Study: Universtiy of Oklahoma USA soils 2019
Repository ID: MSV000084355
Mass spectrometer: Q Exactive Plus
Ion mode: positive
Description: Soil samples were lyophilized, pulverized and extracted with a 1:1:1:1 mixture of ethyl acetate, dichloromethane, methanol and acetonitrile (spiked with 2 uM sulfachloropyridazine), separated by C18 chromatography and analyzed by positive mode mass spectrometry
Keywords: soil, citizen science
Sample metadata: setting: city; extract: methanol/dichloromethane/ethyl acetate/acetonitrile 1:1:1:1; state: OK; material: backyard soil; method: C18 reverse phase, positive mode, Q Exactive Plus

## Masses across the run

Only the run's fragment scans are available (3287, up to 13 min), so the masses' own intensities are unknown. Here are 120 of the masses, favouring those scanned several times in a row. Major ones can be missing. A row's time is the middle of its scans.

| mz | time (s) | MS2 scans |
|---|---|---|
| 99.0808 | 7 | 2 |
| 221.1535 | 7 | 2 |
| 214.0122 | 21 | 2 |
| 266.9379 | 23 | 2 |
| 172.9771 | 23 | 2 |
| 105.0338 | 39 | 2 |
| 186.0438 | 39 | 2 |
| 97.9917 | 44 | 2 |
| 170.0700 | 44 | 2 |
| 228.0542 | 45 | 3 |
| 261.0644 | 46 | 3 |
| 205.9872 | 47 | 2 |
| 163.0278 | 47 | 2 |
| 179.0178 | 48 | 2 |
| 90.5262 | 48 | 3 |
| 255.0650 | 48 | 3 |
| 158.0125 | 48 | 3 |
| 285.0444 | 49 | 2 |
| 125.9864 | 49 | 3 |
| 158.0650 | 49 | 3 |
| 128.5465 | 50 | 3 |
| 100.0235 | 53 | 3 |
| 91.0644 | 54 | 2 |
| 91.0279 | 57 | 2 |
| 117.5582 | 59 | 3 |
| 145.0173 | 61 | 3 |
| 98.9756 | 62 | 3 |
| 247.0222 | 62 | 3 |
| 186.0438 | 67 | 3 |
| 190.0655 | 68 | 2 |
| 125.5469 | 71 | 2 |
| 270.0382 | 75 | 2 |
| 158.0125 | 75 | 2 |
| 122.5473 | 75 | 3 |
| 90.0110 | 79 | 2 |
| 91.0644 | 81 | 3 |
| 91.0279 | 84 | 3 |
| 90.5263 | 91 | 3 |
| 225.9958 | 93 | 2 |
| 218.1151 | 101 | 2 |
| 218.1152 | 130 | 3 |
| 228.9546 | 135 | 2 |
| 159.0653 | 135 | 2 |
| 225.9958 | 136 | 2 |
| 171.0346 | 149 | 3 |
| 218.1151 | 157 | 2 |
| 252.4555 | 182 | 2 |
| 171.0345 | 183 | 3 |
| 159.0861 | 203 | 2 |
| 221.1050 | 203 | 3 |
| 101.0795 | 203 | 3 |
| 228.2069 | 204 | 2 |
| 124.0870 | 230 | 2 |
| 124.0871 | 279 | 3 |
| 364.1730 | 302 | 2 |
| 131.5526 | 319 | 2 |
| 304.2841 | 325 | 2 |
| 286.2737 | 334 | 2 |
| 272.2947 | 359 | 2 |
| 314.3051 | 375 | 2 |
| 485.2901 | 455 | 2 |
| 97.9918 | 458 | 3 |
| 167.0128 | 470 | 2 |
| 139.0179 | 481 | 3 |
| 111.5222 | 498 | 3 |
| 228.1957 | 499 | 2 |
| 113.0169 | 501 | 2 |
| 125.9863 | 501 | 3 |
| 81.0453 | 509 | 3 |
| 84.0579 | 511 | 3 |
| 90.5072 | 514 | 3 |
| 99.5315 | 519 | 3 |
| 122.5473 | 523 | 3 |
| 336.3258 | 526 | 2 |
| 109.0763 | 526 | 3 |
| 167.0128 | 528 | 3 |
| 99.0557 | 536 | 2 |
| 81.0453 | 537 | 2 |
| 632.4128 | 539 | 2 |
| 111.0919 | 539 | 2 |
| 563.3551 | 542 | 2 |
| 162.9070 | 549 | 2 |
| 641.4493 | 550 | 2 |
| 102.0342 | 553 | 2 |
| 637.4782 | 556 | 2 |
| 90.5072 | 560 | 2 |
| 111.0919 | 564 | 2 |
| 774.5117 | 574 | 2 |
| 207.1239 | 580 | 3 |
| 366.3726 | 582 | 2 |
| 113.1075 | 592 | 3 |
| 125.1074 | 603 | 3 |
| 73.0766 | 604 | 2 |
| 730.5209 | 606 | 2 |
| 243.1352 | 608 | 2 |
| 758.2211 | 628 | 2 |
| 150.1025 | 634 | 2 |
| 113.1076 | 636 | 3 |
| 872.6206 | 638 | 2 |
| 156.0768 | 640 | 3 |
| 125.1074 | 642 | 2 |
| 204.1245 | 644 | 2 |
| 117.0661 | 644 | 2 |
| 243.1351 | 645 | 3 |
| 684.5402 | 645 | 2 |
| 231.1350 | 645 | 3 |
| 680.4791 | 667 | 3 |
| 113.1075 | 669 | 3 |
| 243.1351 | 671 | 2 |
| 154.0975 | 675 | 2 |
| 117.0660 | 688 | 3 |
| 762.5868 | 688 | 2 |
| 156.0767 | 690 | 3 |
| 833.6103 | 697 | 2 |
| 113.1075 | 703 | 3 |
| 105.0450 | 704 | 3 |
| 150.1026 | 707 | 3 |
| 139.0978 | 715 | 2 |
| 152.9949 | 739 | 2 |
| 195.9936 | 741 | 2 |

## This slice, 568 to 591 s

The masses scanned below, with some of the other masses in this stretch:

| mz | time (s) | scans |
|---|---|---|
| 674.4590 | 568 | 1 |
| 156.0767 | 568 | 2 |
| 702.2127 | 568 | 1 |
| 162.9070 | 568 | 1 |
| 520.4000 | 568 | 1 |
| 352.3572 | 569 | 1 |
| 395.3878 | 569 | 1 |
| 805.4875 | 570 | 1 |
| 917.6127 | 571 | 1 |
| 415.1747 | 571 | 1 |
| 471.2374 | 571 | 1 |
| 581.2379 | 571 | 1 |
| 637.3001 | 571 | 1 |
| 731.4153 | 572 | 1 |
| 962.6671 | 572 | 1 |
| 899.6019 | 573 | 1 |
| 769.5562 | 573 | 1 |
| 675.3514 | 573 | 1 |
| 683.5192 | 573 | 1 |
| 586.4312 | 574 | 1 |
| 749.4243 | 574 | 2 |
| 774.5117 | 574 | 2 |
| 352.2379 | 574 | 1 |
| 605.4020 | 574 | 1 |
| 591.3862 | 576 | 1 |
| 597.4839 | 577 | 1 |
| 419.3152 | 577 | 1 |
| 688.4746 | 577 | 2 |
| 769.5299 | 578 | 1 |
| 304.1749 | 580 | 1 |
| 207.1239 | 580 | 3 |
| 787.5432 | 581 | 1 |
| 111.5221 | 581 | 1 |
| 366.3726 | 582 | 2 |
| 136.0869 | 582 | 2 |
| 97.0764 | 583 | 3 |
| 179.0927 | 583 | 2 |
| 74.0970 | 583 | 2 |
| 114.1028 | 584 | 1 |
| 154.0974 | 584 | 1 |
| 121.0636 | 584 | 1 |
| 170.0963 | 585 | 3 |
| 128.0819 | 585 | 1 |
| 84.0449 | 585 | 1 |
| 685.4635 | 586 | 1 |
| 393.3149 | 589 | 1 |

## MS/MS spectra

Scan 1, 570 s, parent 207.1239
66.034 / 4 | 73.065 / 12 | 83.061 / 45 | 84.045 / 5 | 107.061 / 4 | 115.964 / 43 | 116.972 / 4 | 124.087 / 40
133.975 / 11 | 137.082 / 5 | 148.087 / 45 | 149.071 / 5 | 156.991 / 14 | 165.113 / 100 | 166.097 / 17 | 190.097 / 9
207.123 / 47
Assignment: Composition C10H15N4O+; not identified further.
Peak formulas, by exact mass: 207.123: C10H15N4O+ precursor; 190.097: C10H12N3O+; 166.097: C8H12N3O+; 165.113: C8H13N4+; 149.071: C8H9N2O+; 148.087: C8H10N3+; 137.082: C6H9N4+; 124.087: C6H10N3+; 107.061: C6H7N2+; 84.045: C4H6NO+; 83.061: C4H7N2+; 73.065: C4H9O+

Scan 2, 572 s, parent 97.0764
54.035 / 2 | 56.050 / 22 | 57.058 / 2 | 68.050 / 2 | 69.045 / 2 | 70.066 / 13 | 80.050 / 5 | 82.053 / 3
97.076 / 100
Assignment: Composition C5H9N2+; not identified further.
Peak formulas, by exact mass: 97.076: C5H9N2+ precursor; 80.050: C5H6N+; 70.066: C4H8N+; 69.045: C3H5N2+; 68.050: C4H6N+; 56.050: C3H6N+; 54.035: C3H4N+

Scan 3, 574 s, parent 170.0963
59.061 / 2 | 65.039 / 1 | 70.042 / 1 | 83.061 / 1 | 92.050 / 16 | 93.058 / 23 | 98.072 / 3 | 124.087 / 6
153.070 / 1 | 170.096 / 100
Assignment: Composition C12H12N+; not identified further. Likely class: Benzene and substituted derivatives.
Peak formulas, by exact mass: 170.096: C12H12N+ precursor; 153.070: C12H9+; 93.058: C6H7N+•; 92.050: C6H6N+; 65.039: C5H5+

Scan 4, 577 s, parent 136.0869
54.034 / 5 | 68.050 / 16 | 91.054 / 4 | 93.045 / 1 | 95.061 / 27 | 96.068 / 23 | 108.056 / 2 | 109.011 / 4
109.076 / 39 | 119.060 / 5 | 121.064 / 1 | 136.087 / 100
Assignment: Composition C7H10N3+; not identified further.
Peak formulas, by exact mass: 136.087: C7H10N3+ precursor; 119.060: C7H7N2+; 109.076: C6H9N2+; 108.056: C5H6N3+; 95.061: C5H7N2+; 68.050: C4H6N+; 54.034: C3H4N+

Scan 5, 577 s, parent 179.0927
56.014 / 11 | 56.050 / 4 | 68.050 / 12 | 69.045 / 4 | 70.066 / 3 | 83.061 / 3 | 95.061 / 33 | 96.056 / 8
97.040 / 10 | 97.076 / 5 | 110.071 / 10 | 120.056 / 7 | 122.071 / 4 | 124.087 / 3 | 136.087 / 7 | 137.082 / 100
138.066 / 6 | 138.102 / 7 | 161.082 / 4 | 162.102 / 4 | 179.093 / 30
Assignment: Composition C8H11N4O+; not identified further. Likely class: Azoles.
Peak formulas, by exact mass: 179.093: C8H11N4O+ precursor; 161.082: C8H9N4+; 138.066: C6H8N3O+; 137.082: C6H9N4+; 136.087: C7H10N3+; 122.071: C6H8N3+; 120.056: C6H6N3+; 110.071: C5H8N3+; 97.076: C5H9N2+; 97.040: C4H5N2O+; 96.056: C4H6N3+; 95.061: C5H7N2+; 68.050: C4H6N+; 56.050: C3H6N+; 56.014: C2H2NO+

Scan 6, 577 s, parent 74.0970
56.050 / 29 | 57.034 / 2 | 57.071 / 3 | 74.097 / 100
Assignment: Tentative composition C4H12N+.

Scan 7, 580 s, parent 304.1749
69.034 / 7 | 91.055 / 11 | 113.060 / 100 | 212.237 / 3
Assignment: Likely C=C(C)C(=O)OCCOCCOCCOC(=O)C(=C)C (C14H22O6, [M+NH4]+). Likely class: Carboxylic acids and derivatives.
Peak formulas, by exact mass: 113.060: C6H9O2+ (*CCOC(=O)C(=C)C); 91.055: C7H7+; 69.034: C4H5O+ (*C(=O)C(=C)C)
Candidates for C14H22O6 [M+NH4]+, with the chance of each: C=C(C)C(=O)OCCOCCOCCOC(=O)C(=C)C, p=0.75; other, p=0.25

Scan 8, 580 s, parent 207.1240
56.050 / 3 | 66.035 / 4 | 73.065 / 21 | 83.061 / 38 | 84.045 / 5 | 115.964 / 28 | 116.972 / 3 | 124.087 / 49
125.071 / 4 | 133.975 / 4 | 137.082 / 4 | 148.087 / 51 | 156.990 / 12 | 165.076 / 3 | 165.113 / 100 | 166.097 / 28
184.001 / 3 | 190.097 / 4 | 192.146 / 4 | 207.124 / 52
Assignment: Composition C10H15N4O+; not identified further.
Peak formulas, by exact mass: 207.124: C10H15N4O+ precursor; 166.097: C8H12N3O+; 165.113: C8H13N4+; 148.087: C8H10N3+; 124.087: C6H10N3+; 84.045: C4H6NO+; 83.061: C4H7N2+; 73.065: C4H9O+

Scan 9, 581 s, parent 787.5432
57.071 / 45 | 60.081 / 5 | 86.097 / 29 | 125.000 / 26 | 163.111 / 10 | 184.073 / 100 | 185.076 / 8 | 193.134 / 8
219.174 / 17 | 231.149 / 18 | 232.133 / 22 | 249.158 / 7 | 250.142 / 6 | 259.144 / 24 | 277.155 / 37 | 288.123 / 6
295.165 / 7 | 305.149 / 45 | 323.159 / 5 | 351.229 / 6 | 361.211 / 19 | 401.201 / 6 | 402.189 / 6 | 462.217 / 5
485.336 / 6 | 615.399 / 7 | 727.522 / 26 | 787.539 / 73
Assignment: Neutral losses: C2H4O2 to 727.522. Fragments with one fitting formula: 86.097 C5H12N+, 60.081 C3H10N+, 57.071 C4H9+. No formula scored well. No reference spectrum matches.

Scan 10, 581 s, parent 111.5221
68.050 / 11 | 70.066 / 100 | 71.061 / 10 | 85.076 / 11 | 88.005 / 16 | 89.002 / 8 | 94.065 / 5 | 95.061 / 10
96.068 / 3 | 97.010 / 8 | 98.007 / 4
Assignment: No formula scored well. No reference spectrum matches.

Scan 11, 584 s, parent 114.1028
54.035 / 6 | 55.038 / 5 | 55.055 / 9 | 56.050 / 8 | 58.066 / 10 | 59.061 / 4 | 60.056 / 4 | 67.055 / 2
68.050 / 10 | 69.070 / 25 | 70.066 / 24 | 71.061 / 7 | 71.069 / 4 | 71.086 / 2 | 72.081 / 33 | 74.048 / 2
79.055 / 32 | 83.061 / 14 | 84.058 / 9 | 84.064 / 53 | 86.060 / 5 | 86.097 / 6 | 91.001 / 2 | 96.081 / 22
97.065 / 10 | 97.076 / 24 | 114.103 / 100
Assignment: Tentative composition C5H12N3+.

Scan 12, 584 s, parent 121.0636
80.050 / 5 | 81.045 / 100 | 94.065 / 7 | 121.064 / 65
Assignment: Fragments with one fitting formula: 81.045 C4H5N2+. No formula scored well. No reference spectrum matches.

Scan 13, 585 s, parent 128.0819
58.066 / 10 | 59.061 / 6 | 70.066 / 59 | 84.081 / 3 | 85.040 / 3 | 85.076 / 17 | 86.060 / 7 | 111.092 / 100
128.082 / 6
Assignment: Tentative composition C5H10N3O+. Much of the strong signal is not assigned to this ion.

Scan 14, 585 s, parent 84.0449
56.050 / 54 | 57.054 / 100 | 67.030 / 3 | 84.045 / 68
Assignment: Tentative composition C4H6NO+. The call may need more than this one scan.

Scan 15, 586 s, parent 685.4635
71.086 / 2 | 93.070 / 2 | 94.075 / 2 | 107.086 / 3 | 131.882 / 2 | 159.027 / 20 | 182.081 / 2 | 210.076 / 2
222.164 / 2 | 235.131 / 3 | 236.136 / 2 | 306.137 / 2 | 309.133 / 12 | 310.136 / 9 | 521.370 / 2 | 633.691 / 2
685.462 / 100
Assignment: Likely formula C39H66O8 ([M+Na]+, ion C39H66NaO8+). This ion alone may not settle the call.
Peak formulas, by exact mass: 685.462: C39H66NaO8+ precursor; 235.131: C12H20NaO3+; 159.027: C4H8NaO5+; 107.086: C8H11+; 93.070: C7H9+; 71.086: C5H11+

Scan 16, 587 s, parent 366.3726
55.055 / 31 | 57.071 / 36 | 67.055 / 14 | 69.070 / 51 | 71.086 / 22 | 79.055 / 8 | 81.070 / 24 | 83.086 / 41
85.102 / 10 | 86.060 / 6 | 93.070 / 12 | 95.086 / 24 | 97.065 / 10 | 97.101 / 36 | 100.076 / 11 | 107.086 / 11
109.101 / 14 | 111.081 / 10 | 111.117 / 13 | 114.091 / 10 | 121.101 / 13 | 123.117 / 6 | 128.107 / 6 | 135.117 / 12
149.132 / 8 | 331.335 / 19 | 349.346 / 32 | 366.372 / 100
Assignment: Likely formula C24H47NO ([M+H]+, ion C24H48NO+). Likely class: Fatty Acyls.
Peak formulas, by exact mass: 366.372: C24H48NO+ precursor; 349.346: C24H45O+; 331.335: C24H43+; 149.132: C11H17+; 135.117: C10H15+; 128.107: C7H14NO+; 123.117: C9H15+; 121.101: C9H13+; 114.091: C6H12NO+; 111.117: C8H15+; 111.081: C7H11O+; 109.101: C8H13+; 107.086: C8H11+; 100.076: C5H10NO+; 97.101: C7H13+; 97.065: C6H9O+; 95.086: C7H11+; 93.070: C7H9+; 86.060: C4H8NO+; 85.102: C6H13+; 83.086: C6H11+; 81.070: C6H9+; 79.055: C6H7+; 71.086: C5H11+; 69.070: C5H9+; 67.055: C5H7+; 57.071: C4H9+; 55.055: C4H7+

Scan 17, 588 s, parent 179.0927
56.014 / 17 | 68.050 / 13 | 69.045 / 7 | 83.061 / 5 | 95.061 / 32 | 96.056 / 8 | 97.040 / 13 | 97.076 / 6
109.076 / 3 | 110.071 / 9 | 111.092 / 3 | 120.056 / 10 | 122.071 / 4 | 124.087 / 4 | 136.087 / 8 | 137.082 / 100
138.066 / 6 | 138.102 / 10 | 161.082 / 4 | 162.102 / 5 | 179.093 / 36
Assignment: Likely formula C8H10N4O ([M+H]+, ion C8H11N4O+). Likely class: Azoles.
Peak formulas, by exact mass: 179.093: C8H11N4O+ precursor; 138.066: C6H8N3O+; 137.082: C6H9N4+; 136.087: C7H10N3+; 124.087: C6H10N3+; 122.071: C6H8N3+; 120.056: C6H6N3+; 110.071: C5H8N3+; 97.076: C5H9N2+; 97.040: C4H5N2O+; 96.056: C4H6N3+; 95.061: C5H7N2+; 83.061: C4H7N2+; 69.045: C3H5N2+; 68.050: C4H6N+; 56.014: C2H2NO+
Candidates for C8H10N4O [M+H]+, with the chance of each: 5-methyl-3-[(4-methylpyrazol-1-yl)methyl]-1,2,4-oxadiazole, Cc1cnn(Cc2noc(C)n2)c1, p=0.11; 5-methyl-3-[(5-methylpyrazol-1-yl)methyl]-1,2,4-oxadiazole, Cc1nc(Cn2nccc2C)no1, p=0.05; 5-methyl-3-[(3-methylpyrazol-1-yl)methyl]-1,2,4-oxadiazole, Cc1ccn(Cc2noc(C)n2)n1, p=0.04; other, p=0.80

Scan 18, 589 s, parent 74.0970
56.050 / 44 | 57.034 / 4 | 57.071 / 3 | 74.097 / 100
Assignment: Tentative composition C4H12N+.

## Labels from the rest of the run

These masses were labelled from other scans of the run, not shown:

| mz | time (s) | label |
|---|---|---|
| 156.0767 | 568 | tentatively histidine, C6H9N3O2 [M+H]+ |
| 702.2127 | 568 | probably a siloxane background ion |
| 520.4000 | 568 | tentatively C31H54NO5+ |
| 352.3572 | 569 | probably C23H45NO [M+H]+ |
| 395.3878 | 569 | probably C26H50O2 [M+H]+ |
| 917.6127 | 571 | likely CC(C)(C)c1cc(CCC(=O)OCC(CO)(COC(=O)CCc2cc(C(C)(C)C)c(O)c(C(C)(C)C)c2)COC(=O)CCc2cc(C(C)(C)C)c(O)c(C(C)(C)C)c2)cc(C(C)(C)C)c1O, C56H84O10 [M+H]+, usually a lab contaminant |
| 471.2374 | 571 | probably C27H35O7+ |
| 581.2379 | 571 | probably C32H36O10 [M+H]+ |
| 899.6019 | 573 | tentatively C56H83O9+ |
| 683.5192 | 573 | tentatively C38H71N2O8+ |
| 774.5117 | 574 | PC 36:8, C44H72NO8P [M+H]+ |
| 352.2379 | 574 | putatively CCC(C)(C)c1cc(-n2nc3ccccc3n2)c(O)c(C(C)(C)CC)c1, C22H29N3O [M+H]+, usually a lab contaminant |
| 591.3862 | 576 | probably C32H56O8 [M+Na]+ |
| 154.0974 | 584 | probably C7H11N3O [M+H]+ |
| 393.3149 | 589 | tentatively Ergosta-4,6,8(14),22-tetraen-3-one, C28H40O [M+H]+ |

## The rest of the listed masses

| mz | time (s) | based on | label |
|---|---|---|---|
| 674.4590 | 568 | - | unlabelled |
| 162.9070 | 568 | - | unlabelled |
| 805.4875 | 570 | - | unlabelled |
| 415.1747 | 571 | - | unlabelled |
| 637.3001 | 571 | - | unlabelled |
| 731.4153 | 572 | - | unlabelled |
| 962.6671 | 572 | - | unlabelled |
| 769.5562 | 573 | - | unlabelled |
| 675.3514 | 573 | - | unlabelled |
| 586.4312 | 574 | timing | probably [M+NH4]+ of the molecule that gives 591.3862 (C32H56O8) |
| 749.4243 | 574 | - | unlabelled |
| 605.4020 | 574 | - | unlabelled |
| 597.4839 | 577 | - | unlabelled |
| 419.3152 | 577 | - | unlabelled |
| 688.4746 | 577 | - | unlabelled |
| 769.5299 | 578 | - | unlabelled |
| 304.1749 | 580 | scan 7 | likely C=C(C)C(=O)OCCOCCOCCOC(=O)C(=C)C, C14H22O6 [M+NH4]+, usually a lab contaminant |
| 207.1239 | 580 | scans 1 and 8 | C10H15N4O+ |
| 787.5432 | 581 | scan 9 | unlabelled |
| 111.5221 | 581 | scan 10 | unlabelled |
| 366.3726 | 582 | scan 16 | probably C24H47NO [M+H]+ |
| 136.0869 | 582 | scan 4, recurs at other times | C7H10N3+ (perhaps background, or a peak's tail) |
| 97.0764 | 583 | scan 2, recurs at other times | C5H9N2+ (perhaps background, or a peak's tail) |
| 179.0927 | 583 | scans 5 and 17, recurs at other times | probably C8H10N4O [M+H]+ (perhaps background, or a peak's tail) |
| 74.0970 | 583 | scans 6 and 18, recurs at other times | tentatively C4H12N+ (perhaps background, or a peak's tail) |
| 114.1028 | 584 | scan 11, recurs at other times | tentatively C5H12N3+ (perhaps background, or a peak's tail) |
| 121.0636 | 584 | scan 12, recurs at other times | unlabelled (perhaps background, or a peak's tail) |
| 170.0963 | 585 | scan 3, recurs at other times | C12H12N+ (perhaps background, or a peak's tail) |
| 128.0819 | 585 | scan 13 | tentatively C5H10N3O+ (the spectrum may be mixed) |
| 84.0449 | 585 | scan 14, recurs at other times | tentatively C4H6NO+ (perhaps background, or a peak's tail) |
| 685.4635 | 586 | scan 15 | probably C39H66O8 [M+Na]+ |

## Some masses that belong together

- At 576 s, 2 masses probably come from one molecule, C32H56O8: 591.3862 [M+Na]+ and 586.4312 [M+NH4]+.